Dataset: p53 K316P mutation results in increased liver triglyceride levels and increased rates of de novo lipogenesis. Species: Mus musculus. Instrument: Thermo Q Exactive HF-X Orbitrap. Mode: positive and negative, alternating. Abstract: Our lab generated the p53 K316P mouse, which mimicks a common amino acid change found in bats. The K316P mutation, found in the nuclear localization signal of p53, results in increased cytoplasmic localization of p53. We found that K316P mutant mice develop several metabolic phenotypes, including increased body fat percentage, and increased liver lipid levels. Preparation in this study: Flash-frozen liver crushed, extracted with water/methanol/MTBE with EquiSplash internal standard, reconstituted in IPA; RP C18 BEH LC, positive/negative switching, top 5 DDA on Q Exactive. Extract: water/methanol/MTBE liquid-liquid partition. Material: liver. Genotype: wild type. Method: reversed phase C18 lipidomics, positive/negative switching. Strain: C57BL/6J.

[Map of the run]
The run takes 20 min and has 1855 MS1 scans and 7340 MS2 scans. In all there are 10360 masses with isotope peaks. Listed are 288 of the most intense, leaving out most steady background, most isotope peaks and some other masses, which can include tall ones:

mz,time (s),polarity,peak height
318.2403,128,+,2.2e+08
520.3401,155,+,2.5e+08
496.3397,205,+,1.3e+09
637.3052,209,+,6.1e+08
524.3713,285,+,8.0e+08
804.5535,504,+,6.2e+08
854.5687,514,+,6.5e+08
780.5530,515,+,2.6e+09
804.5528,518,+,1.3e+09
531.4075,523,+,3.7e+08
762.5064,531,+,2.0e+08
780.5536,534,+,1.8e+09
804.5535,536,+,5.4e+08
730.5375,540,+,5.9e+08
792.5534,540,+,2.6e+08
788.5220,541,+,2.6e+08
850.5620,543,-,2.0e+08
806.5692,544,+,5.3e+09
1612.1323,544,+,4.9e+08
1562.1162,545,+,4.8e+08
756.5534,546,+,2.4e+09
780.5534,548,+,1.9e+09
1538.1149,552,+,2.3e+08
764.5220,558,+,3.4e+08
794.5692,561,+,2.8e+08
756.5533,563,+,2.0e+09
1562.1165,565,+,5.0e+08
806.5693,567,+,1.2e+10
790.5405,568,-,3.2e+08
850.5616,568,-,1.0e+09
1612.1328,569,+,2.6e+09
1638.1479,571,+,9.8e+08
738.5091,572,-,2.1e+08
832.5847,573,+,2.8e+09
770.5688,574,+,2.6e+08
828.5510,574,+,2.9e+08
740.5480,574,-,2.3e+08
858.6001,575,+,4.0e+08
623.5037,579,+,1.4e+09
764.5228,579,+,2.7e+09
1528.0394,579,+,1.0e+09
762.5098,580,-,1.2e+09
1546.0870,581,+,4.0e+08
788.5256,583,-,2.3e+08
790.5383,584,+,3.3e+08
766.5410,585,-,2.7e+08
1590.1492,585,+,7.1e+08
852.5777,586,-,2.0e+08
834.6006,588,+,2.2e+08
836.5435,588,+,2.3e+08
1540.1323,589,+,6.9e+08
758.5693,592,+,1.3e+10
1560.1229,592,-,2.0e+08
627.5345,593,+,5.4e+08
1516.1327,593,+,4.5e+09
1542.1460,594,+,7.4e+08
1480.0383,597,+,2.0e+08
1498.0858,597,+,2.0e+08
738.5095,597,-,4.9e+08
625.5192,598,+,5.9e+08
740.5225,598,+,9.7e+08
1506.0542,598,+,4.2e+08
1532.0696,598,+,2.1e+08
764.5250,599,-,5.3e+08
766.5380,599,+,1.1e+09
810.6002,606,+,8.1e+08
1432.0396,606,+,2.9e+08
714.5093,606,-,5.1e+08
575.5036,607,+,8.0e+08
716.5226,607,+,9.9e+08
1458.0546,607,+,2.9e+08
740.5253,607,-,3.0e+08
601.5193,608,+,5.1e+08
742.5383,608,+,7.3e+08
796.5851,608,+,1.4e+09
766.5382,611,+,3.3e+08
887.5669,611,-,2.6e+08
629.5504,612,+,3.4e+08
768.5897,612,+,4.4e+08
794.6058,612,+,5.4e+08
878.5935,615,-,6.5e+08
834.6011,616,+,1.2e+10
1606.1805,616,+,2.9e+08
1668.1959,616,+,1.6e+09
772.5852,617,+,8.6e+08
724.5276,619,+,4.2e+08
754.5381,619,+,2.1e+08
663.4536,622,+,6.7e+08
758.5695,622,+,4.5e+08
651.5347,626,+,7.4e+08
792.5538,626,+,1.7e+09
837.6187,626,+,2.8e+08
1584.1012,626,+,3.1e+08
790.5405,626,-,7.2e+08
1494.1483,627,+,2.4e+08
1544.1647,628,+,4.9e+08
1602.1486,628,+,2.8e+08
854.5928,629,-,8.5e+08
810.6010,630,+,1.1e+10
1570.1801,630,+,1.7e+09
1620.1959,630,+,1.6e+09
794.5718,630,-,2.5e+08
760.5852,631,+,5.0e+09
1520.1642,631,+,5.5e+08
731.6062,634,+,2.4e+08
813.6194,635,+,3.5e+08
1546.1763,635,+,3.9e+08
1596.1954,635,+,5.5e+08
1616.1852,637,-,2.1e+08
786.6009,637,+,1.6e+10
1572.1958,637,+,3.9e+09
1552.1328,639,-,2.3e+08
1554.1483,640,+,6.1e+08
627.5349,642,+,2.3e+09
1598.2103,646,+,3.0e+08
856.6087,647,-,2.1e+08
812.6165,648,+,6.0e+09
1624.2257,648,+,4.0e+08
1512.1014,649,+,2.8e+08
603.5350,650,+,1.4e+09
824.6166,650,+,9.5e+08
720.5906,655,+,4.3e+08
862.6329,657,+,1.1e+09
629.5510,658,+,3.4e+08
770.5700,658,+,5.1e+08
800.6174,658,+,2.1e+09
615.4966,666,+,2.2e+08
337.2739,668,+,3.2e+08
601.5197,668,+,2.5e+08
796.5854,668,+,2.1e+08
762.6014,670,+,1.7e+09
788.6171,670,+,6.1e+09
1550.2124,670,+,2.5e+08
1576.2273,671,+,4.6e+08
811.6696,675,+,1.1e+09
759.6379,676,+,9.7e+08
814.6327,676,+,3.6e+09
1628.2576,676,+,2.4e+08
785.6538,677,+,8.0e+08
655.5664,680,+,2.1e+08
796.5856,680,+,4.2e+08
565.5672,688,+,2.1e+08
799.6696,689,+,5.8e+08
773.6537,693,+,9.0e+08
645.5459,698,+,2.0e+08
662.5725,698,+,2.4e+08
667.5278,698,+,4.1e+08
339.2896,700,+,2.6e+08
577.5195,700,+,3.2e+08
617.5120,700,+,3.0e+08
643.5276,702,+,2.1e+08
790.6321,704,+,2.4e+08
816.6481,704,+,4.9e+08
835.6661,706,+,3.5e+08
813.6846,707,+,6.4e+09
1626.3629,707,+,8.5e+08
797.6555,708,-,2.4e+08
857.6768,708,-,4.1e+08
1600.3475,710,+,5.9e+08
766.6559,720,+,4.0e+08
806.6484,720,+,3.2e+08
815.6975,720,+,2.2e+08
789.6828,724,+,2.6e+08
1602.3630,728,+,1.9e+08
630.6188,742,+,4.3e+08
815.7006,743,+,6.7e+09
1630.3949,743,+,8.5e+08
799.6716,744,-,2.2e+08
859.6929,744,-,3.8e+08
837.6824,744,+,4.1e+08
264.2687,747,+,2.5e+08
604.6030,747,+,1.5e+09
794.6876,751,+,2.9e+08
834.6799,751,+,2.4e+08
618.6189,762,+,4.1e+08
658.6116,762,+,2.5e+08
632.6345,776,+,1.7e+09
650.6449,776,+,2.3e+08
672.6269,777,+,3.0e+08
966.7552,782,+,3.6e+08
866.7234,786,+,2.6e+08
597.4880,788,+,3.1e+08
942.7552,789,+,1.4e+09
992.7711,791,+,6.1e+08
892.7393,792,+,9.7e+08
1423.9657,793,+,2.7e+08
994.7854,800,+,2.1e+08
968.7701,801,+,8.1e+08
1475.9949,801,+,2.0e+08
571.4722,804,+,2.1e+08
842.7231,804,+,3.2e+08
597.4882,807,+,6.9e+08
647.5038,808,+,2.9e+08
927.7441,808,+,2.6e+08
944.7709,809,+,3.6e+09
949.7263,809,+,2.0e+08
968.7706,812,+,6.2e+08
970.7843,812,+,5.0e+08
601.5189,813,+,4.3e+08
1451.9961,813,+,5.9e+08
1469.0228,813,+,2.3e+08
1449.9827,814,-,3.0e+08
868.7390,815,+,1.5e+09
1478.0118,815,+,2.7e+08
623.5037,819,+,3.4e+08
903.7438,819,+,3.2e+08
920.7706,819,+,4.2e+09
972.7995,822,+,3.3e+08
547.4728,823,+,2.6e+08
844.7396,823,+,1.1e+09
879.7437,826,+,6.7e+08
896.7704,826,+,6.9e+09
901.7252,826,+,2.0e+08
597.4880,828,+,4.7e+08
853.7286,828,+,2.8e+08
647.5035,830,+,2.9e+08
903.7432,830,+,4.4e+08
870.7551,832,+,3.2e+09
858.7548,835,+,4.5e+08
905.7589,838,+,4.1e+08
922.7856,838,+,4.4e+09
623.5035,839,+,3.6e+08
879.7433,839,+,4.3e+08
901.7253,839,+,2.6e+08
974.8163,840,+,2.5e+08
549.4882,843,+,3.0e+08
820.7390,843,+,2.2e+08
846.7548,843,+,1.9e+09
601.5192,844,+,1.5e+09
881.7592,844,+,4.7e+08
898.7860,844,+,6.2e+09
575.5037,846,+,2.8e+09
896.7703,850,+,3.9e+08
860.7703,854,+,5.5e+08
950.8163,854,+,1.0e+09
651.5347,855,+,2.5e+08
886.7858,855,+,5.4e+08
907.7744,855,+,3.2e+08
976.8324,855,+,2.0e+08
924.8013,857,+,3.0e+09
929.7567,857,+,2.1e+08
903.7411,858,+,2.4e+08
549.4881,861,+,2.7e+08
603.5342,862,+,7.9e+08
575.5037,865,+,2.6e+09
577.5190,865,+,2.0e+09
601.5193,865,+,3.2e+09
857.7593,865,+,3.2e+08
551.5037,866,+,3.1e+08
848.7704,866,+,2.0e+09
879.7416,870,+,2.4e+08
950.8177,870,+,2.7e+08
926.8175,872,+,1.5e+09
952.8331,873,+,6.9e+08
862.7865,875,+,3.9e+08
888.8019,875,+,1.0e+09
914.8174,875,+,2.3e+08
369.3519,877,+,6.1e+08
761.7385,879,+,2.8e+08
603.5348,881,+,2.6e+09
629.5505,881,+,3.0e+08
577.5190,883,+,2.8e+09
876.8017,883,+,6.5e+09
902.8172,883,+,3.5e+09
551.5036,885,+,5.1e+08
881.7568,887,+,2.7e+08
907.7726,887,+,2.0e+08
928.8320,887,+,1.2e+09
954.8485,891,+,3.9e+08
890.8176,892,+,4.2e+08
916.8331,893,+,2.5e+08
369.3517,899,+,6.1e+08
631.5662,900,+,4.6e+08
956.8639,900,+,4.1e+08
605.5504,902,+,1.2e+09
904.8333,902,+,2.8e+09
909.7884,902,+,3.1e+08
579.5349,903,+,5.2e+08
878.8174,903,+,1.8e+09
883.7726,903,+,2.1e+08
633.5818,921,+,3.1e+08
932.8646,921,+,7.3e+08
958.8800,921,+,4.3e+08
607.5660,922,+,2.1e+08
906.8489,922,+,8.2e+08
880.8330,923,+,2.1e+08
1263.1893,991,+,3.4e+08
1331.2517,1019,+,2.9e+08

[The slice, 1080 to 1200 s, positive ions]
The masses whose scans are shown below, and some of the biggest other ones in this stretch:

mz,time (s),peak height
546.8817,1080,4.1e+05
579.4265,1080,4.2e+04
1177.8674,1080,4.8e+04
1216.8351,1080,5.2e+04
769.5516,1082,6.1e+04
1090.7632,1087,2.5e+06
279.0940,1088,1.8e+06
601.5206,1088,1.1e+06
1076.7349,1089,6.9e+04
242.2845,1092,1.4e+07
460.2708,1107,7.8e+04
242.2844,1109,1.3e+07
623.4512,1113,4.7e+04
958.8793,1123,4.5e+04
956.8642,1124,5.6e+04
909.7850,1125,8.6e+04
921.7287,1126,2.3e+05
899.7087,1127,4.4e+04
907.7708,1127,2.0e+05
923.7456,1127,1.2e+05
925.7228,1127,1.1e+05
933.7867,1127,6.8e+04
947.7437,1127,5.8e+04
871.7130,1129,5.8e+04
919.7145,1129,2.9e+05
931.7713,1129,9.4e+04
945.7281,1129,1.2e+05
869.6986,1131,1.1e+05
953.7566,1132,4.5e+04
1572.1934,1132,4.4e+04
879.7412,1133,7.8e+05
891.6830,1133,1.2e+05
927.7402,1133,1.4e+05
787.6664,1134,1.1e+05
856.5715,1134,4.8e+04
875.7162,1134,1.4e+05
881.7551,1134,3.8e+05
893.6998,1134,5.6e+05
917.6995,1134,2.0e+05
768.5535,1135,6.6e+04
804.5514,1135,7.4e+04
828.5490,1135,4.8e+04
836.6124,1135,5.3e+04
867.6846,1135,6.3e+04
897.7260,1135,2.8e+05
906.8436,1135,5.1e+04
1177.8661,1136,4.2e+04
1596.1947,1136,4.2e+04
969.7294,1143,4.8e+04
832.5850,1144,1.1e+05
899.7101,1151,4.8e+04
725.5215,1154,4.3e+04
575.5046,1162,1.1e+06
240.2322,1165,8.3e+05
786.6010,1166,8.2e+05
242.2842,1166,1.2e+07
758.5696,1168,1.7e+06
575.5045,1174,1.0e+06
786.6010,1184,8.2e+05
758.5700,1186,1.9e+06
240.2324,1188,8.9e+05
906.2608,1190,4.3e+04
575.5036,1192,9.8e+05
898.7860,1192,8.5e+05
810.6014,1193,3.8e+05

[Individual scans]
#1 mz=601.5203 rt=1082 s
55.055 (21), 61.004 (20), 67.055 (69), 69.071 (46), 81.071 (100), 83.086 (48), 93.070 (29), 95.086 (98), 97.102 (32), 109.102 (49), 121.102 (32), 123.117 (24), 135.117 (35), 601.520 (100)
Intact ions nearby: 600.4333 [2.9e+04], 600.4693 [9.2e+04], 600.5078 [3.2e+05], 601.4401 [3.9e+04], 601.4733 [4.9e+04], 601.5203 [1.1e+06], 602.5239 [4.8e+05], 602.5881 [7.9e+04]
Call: Ion C39H69O4+, likely [M+H-H2O]+ of C39H70O5; structure open. Confidence 0.90. Class: Glycerolipids.
Peaks:
- 601.520 C39H69O4+ (precursor)
- 135.117 C10H15+
- 123.117 C9H15+
- 121.102 C9H13+
- 109.102 C8H13+
- 97.102 C7H13+
- 95.086 C7H11+
- 93.070 C7H9+
- 83.086 C6H11+
- 81.071 C6H9+
- 69.071 C5H9+
- 67.055 C5H7+
- 55.055 C4H7+

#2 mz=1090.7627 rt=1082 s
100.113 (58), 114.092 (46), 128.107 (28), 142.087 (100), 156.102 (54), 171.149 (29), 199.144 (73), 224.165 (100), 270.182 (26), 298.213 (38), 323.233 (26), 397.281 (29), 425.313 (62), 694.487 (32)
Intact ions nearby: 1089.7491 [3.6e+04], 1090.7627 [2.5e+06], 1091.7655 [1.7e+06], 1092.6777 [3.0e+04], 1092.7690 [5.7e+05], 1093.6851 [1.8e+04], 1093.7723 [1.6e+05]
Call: Ion C55H100N11O11+, likely [M+H]+ of C55H99N11O11; structure open. Confidence 0.78.
Chance of each structure for C55H99N11O11 [M+H]+:
- CCC1NC(=O)CN(C)C(=O)C(C(C)C)N(C)C(=O)C(CC(C)C)N(C)C(=O)C(CC(C)C)N(C)C(=O)C(C)NC(=O)C(C)NC(=O)C(CC(C)C)N(C)C(=O)C(C(C)C)NC(=O)C(CC(C)C)N(C)C(=O)CN(C)C1=O, p=0.17
- not listed, p=0.83
Peaks:
- 298.213 C15H28N3O3+
- 270.182 C13H24N3O3+
- 224.165 C13H22NO2+
- 199.144 C10H19N2O2+
- 171.149 C9H19N2O+
- 156.102 C8H14NO2+
- 142.087 C7H12NO2+
- 128.107 C7H14NO+
- 114.092 C6H12NO+
- 100.113 C6H14N+

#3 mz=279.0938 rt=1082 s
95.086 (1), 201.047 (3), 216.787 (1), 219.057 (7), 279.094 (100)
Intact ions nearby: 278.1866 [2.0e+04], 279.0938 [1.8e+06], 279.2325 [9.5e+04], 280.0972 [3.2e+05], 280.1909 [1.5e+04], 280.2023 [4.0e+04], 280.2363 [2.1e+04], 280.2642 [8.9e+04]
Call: Ion formula probably C18H16OP+.

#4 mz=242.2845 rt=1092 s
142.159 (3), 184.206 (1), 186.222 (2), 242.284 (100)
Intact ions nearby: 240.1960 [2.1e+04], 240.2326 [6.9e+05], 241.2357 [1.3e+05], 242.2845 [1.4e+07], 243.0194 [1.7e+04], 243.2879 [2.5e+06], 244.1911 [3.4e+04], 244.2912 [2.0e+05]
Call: Likely Tetrabutylammonium, CCCC[N+](CCCC)(CCCC)CCCC or a close isomer (C16H36N, [M]+). Confidence 0.88. Class: Organonitrogen compounds.
Chance of each structure for C16H36N [M]+:
- Tetrabutylammonium, CCCC[N+](CCCC)(CCCC)CCCC, p=0.48
- not listed, p=0.52
Peaks:
- 242.284 C16H36N+ (precursor)
- 186.222 C12H28N+ (loss of C4H8)
- 184.206 C12H26N+ (loss of C4H10)
- 142.159 C9H20N+

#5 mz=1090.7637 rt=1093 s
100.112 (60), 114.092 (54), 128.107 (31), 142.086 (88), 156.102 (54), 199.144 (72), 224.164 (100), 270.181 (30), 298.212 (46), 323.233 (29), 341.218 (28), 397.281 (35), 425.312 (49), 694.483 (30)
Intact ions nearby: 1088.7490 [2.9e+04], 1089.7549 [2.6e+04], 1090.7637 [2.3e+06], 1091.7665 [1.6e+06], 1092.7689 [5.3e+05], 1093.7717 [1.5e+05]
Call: Ion C55H100N11O11+, likely [M+H]+ of C55H99N11O11; structure open. Confidence 0.78.
Chance of each structure for C55H99N11O11 [M+H]+:
- CCC1NC(=O)CN(C)C(=O)C(C(C)C)N(C)C(=O)C(CC(C)C)N(C)C(=O)C(CC(C)C)N(C)C(=O)C(C)NC(=O)C(C)NC(=O)C(CC(C)C)N(C)C(=O)C(C(C)C)NC(=O)C(CC(C)C)N(C)C(=O)CN(C)C1=O, p=0.17
- not listed, p=0.83
Peaks:
- 224.164 C13H22NO2+
- 199.144 C10H19N2O2+
- 156.102 C8H14NO2+
- 142.086 C7H12NO2+
- 128.107 C7H14NO+
- 114.092 C6H12NO+
- 100.112 C6H14N+

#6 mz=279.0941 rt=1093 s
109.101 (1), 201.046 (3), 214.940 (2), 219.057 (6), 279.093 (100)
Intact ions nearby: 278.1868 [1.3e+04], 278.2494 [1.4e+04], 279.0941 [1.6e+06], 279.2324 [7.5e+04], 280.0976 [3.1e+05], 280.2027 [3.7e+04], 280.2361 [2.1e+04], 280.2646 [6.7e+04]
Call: Ion formula probably C18H16OP+.

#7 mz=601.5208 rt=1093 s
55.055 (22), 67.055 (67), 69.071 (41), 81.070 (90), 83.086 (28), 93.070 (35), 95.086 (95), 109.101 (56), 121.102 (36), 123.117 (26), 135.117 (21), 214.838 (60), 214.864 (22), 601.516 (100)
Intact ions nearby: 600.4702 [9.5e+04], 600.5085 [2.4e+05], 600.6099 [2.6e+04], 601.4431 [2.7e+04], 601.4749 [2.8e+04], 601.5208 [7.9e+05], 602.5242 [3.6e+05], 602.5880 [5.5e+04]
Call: Candidate ion formulas, none certain: C39H69O4+, score 0.64. The first would be C39H68O4 as [M+H]+. If C39H69O4+: fragments: 135.117 C10H15+, 123.117 C9H15+, 121.102 C9H13+, 109.101 C8H13+, 95.086 C7H11+, 93.070 C7H9+, 83.086 C6H11+, 81.070 C6H9+, 69.071 C5H9+, 67.055 C5H7+, 55.055 C4H7+. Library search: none.

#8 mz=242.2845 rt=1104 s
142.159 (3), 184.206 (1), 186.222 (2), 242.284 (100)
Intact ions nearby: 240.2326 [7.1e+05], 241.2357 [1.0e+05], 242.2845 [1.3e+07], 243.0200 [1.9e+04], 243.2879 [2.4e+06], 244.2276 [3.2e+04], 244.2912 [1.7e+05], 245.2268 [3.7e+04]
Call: Likely Tetrabutylammonium, CCCC[N+](CCCC)(CCCC)CCCC or a close isomer (C16H36N, [M]+). Confidence 0.88. Class: Organonitrogen compounds.
Chance of each structure for C16H36N [M]+:
- Tetrabutylammonium, CCCC[N+](CCCC)(CCCC)CCCC, p=0.48
- not listed, p=0.52
Peaks:
- 242.284 C16H36N+ (precursor)
- 186.222 C12H28N+ (loss of C4H8)
- 184.206 C12H26N+ (loss of C4H10)
- 142.159 C9H20N+

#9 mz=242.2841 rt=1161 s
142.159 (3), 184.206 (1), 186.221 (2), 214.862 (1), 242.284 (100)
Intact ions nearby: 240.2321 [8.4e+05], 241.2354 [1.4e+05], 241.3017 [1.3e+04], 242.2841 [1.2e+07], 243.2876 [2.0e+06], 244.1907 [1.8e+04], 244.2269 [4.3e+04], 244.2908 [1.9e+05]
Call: [M]+ of C16H36N: Tetrabutylammonium, CCCC[N+](CCCC)(CCCC)CCCC, or an isomer much like it. Confidence 0.90. Class: Organonitrogen compounds.
Chance of each structure for C16H36N [M]+:
- Tetrabutylammonium, CCCC[N+](CCCC)(CCCC)CCCC, p=0.42
- not listed, p=0.58
Peaks:
- 242.284 C16H36N+ (precursor)
- 186.221 C12H28N+ (loss of C4H8)
- 184.206 C12H26N+ (loss of C4H10)
- 142.159 C9H20N+

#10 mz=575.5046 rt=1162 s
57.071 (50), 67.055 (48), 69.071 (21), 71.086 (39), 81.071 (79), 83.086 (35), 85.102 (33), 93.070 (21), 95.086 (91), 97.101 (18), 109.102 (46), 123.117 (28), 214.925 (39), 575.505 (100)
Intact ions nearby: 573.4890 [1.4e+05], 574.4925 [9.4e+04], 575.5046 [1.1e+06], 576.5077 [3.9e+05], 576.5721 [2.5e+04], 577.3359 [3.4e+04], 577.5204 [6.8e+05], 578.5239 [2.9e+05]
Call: The ion is C37H67O4+. Confidence 1.00. Class: Glycerolipids.
Peaks:
- 575.505 C37H67O4+ (precursor)
- 123.117 C9H15+
- 109.102 C8H13+
- 97.101 C7H13+
- 95.086 C7H11+
- 93.070 C7H9+
- 85.102 C6H13+
- 83.086 C6H11+
- 81.071 C6H9+
- 71.086 C5H11+
- 69.071 C5H9+
- 67.055 C5H7+
- 57.071 C4H9+

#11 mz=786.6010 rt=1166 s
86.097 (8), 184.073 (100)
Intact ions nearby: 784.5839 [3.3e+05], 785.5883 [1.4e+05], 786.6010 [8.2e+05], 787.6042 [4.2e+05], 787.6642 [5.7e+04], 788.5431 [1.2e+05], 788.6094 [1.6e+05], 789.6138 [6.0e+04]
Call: Lipid: PC 36:2 (C44H84NO8P, [M+H]+).
Peaks:
- 184.073 C5H15NO4P+
- 86.097 C5H12N+

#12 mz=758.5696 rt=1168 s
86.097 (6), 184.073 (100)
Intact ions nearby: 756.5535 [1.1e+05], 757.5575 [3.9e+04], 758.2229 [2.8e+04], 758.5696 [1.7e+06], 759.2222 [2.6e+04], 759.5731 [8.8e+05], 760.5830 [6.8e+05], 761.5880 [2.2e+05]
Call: [M+H]+ of PC 34:2, C42H80NO8P (rule-based lipid annotation).
Peaks:
- 184.073 C5H15NO4P+
- 86.097 C5H12N+

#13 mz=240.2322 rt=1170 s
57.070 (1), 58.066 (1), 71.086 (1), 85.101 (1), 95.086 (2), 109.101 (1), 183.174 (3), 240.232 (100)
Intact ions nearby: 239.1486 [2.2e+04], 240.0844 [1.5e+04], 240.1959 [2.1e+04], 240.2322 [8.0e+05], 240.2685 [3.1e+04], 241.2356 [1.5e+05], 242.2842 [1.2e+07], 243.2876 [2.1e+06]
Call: The ion is C15H30NO+. Confidence 1.00.
Peaks:
- 240.232 C15H30NO+ (precursor)
- 183.174 C12H23O+ (loss of C3H7N)
- 109.101 C8H13+
- 95.086 C7H11+
- 85.101 C6H13+
- 71.086 C5H11+
- 58.066 C3H8N+
- 57.070 C4H9+

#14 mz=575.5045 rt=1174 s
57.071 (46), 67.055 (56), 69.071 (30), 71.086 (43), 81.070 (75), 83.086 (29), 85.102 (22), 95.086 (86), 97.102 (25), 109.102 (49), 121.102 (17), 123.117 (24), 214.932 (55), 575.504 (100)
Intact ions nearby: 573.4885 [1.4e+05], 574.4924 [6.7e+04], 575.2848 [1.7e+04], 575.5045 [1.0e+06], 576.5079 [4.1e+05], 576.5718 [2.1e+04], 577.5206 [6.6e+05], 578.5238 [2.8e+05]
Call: The ion is C37H67O4+. Confidence 1.00. Class: Glycerolipids.
Peaks:
- 575.504 C37H67O4+ (precursor)
- 123.117 C9H15+
- 121.102 C9H13+
- 109.102 C8H13+
- 97.102 C7H13+
- 95.086 C7H11+
- 85.102 C6H13+
- 83.086 C6H11+
- 81.070 C6H9+
- 71.086 C5H11+
- 69.071 C5H9+
- 67.055 C5H7+
- 57.071 C4H9+

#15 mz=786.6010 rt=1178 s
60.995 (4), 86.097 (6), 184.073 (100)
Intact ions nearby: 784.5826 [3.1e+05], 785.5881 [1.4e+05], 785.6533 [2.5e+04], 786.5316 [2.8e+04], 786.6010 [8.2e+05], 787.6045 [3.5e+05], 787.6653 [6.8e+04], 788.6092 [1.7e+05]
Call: [M+H]+ of PC 36:2, C44H84NO8P (rule-based lipid annotation). Sum composition; the individual chains are not resolved.
Peaks:
- 184.073 C5H15NO4P+
- 86.097 C5H12N+

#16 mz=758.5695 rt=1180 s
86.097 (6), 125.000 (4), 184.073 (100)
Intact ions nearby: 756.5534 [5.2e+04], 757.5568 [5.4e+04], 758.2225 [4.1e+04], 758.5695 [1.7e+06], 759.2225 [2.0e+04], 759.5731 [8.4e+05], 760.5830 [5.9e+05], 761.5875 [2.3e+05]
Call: PC 34:2, C42H80NO8P, [M+H]+; phosphatidylcholine by its class-specific fragments. Sum composition; the individual chains are not resolved.
Peaks:
- 184.073 C5H15NO4P+
- 86.097 C5H12N+

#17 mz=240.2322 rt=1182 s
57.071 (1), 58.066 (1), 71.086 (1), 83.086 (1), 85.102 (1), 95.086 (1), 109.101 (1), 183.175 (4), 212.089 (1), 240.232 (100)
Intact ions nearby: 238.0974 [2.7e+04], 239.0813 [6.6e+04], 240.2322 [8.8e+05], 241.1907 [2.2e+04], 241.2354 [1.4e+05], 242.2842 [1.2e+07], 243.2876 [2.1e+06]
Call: The ion is C15H30NO+. Confidence 1.00.
Peaks:
- 240.232 C15H30NO+ (precursor)
- 183.175 C12H23O+ (loss of C3H7N)
- 109.101 C8H13+
- 95.086 C7H11+
- 85.102 C6H13+
- 83.086 C6H11+
- 71.086 C5H11+
- 58.066 C3H8N+
- 57.071 C4H9+

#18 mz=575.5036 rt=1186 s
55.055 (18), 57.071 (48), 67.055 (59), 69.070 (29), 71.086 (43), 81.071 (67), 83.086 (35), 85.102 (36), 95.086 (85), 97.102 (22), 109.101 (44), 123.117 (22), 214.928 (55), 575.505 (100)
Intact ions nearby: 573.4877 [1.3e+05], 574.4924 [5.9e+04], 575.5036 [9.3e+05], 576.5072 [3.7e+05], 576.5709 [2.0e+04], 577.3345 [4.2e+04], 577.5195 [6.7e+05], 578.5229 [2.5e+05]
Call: The ion is C37H67O4+. Confidence 1.00. Class: Glycerolipids.
Peaks:
- 575.505 C37H67O4+ (precursor)
- 123.117 C9H15+
- 109.101 C8H13+
- 97.102 C7H13+
- 95.086 C7H11+
- 85.102 C6H13+
- 83.086 C6H11+
- 81.071 C6H9+
- 71.086 C5H11+
- 69.070 C5H9+
- 67.055 C5H7+
- 57.071 C4H9+
- 55.055 C4H7+

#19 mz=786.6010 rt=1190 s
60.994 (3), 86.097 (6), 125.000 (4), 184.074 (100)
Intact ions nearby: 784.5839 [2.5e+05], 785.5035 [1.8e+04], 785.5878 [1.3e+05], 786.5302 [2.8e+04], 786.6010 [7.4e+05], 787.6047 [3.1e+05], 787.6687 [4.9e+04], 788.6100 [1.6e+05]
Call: PC 36:2, C44H84NO8P, [M+H]+; phosphatidylcholine by its class-specific fragments. Only the total of carbons and double bonds is known.
Peaks:
- 184.074 C5H15NO4P+
- 86.097 C5H12N+

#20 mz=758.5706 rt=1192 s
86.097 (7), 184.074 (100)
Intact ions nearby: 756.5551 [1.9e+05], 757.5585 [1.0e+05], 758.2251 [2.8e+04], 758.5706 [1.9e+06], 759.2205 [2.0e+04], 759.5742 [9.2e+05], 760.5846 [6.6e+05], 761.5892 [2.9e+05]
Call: Level 3: PC 34:2 | C42H80NO8P | [M+H]+. Sum composition; the individual chains are not resolved.
Peaks:
- 184.074 C5H15NO4P+
- 86.097 C5H12N+

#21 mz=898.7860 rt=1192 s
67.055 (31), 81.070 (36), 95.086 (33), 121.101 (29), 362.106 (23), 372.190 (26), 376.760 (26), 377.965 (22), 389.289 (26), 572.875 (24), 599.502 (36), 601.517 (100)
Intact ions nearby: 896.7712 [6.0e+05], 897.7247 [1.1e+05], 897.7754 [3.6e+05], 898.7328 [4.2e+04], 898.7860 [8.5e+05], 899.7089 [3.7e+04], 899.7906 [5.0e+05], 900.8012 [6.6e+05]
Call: Level 3: TG 54:5 | C57H100O6 | [M+NH4]+.
Peaks:
- 121.101 C9H13+
- 95.086 C7H11+
- 81.070 C6H9+
- 67.055 C5H7+

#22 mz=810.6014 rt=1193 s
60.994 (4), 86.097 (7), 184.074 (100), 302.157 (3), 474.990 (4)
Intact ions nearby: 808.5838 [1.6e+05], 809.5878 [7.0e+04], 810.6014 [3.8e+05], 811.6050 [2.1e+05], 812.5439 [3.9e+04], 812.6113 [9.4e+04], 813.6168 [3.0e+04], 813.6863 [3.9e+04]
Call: Level 3: PC 38:4 | C46H84NO8P | [M+H]+.
Peaks:
- 184.074 C5H15NO4P+
- 86.097 C5H12N+

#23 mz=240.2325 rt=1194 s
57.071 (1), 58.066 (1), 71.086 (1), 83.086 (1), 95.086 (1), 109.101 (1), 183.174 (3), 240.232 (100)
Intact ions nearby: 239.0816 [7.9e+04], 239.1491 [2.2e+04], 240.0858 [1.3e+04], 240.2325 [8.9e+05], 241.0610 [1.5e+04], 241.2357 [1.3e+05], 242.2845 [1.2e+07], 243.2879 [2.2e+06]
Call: The ion is C15H30NO+. Confidence 1.00.
Peaks:
- 240.232 C15H30NO+ (precursor)
- 183.174 C12H23O+ (loss of C3H7N)
- 109.101 C8H13+
- 95.086 C7H11+
- 83.086 C6H11+
- 71.086 C5H11+
- 58.066 C3H8N+
- 57.071 C4H9+

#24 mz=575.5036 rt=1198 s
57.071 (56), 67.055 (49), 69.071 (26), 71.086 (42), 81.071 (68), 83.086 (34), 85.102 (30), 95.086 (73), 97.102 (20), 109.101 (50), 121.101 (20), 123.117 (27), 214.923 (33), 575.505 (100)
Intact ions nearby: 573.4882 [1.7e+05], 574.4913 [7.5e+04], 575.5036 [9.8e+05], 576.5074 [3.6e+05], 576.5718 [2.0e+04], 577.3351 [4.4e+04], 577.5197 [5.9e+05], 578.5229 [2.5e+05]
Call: Ion C37H67O4+, likely [M+H-H2O]+ of C37H68O5; structure open. Confidence 0.93. Class: Glycerolipids.
Peaks:
- 575.505 C37H67O4+ (precursor)
- 123.117 C9H15+
- 121.101 C9H13+
- 109.101 C8H13+
- 97.102 C7H13+
- 95.086 C7H11+
- 85.102 C6H13+
- 83.086 C6H11+
- 81.071 C6H9+
- 71.086 C5H11+
- 69.071 C5H9+
- 67.055 C5H7+
- 57.071 C4H9+

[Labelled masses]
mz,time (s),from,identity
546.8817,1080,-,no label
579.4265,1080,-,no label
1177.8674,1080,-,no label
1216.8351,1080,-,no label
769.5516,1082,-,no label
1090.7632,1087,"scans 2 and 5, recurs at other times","probably C55H99N11O11 [M+H]+ (perhaps background, or a peak's tail)"
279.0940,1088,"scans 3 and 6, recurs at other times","tentatively C18H16OP+ (perhaps background, or a peak's tail)"
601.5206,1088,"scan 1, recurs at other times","probably C39H70O5 [M+H-H2O]+ (perhaps background, or a peak's tail)"
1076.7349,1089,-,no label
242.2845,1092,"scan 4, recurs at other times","likely Tetrabutylammonium or an isomer, C16H36N [M]+, usually a lab contaminant (perhaps background, or a peak's tail)"
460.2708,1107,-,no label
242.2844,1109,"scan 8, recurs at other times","likely Tetrabutylammonium or an isomer, C16H36N [M]+, usually a lab contaminant (perhaps background, or a peak's tail)"
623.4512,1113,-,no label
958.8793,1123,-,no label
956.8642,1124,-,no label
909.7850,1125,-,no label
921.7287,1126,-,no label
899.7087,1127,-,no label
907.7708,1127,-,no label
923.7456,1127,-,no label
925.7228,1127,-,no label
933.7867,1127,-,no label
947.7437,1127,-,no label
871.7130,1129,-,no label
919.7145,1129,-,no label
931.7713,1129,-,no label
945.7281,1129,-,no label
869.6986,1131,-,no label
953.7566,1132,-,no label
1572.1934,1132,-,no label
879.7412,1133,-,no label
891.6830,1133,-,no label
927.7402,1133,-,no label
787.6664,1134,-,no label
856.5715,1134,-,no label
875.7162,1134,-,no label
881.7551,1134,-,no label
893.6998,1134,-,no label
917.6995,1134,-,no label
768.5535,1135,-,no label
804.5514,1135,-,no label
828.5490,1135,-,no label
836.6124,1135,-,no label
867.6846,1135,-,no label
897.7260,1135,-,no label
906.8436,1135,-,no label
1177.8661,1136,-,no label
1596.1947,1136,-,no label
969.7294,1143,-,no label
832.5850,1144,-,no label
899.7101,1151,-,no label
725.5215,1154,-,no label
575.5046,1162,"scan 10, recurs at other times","C37H67O4+ (perhaps background, or a peak's tail)"
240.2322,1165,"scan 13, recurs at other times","C15H30NO+ (perhaps background, or a peak's tail)"
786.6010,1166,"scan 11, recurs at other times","PC 36:2, C44H84NO8P [M+H]+ (perhaps background, or a peak's tail)"
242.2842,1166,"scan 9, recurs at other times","Tetrabutylammonium or an isomer, C16H36N [M]+, usually a lab contaminant (perhaps background, or a peak's tail)"
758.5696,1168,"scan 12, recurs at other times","PC 34:2, C42H80NO8P [M+H]+ (perhaps background, or a peak's tail)"
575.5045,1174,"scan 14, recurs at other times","C37H67O4+ (perhaps background, or a peak's tail)"
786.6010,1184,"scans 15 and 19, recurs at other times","PC 36:2, C44H84NO8P [M+H]+ (perhaps background, or a peak's tail)"
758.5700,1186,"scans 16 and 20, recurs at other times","PC 34:2, C42H80NO8P [M+H]+ (perhaps background, or a peak's tail)"
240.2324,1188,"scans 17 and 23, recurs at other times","C15H30NO+ (perhaps background, or a peak's tail)"
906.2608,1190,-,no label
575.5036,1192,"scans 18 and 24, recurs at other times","probably C37H68O5 [M+H-H2O]+ (perhaps background, or a peak's tail)"
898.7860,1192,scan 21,"TG 54:5, C57H100O6 [M+NH4]+"
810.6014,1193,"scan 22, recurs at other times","PC 38:4, C46H84NO8P [M+H]+ (perhaps background, or a peak's tail)"